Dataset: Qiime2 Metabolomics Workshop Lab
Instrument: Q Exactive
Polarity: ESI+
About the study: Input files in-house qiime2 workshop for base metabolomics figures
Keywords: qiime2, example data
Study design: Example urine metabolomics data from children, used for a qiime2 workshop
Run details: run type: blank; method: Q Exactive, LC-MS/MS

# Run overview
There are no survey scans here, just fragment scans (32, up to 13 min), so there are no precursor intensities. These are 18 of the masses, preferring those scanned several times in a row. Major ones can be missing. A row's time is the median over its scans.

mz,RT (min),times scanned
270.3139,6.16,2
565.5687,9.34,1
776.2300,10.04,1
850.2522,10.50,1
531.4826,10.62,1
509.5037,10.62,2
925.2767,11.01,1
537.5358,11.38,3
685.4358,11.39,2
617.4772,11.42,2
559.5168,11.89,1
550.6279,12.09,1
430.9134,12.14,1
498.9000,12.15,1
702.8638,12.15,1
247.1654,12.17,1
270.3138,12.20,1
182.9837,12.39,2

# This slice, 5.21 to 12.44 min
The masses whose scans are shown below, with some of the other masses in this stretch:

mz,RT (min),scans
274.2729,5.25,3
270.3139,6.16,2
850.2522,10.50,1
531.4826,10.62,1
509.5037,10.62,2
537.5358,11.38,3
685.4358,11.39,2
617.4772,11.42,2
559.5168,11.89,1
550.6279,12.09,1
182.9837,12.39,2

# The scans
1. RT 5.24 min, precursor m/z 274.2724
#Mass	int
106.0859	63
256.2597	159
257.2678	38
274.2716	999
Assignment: Ion formula probably C16H36NO2+.

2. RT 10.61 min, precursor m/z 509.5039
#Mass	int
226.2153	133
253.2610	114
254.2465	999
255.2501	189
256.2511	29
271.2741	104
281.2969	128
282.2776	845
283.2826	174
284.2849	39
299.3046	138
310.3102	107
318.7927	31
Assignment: Tentatively N-[2-(tetradecanoylamino)ethyl]hexadecanamide, CCCCCCCCCCCCCCCC(=O)NCCNC(=O)CCCCCCCCCCCCC or a related isomer (C32H64N2O2, [M+H]+). (p = 0.50).
Fragment ions:
- 226.2153 C14H28NO+
- 253.2610 C16H33N2+
- 254.2465 C16H32NO+
- 271.2741 C16H35N2O+
- 281.2969 C18H37N2+
- 282.2776 C18H36NO+
- 299.3046 C18H39N2O+
- 310.3102 C20H40NO+

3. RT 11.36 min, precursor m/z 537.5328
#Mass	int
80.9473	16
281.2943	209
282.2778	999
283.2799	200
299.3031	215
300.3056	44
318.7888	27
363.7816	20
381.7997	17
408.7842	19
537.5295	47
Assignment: Tentatively N-[2-(hexadecanoylamino)ethyl]hexadecanamide, CCCCCCCCCCCCCCCC(=O)NCCNC(=O)CCCCCCCCCCCCCCC or a related isomer (C34H68N2O2, [M+H]+). (p = 0.68).
Fragment ions:
- 281.2943 C18H37N2+
- 282.2778 C18H36NO+
- 299.3031 C18H39N2O+
- 537.5295 precursor

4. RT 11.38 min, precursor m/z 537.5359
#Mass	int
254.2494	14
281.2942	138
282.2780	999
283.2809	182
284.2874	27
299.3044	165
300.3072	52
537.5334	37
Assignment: Tentatively N-[2-(hexadecanoylamino)ethyl]hexadecanamide, CCCCCCCCCCCCCCCC(=O)NCCNC(=O)CCCCCCCCCCCCCCC or a related isomer (C34H68N2O2, [M+H]+). (p = 0.68). Likely class: Fatty Acyls.
Fragment ions:
- 281.2942 C18H37N2+
- 282.2780 C18H36NO+
- 299.3044 C18H39N2O+
- 537.5334 precursor

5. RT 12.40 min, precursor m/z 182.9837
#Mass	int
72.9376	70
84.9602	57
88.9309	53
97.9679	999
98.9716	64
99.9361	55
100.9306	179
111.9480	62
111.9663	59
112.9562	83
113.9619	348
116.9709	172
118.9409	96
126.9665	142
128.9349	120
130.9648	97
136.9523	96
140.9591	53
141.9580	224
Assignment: Reads as inorganic or metal-containing ion. (p = 0.80)

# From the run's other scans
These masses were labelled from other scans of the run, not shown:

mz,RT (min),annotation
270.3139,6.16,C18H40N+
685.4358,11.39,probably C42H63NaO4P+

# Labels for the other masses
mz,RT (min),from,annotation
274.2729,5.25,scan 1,tentatively C16H36NO2+
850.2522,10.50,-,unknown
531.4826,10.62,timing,"probably [M+Na]+ of the molecule that gives 509.5037 (C32H64N2O2), usually a lab contaminant"
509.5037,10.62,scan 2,"tentatively N-[2-(tetradecanoylamino)ethyl]hexadecanamide or an isomer, C32H64N2O2 [M+H]+, usually a lab contaminant"
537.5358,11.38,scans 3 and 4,"tentatively N-[2-(hexadecanoylamino)ethyl]hexadecanamide or an isomer, C34H68N2O2 [M+H]+, usually a lab contaminant"
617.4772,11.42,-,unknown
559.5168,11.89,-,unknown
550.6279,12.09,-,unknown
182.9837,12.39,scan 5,probably an inorganic or metal-containing ion

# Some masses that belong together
- At 10.62 min, 2 masses probably come from one molecule, tentatively N-[2-(tetradecanoylamino)ethyl]hexadecanamide or an isomer (C32H64N2O2), usually a lab contaminant: 509.5037 [M+H]+ and 531.4826 [M+Na]+.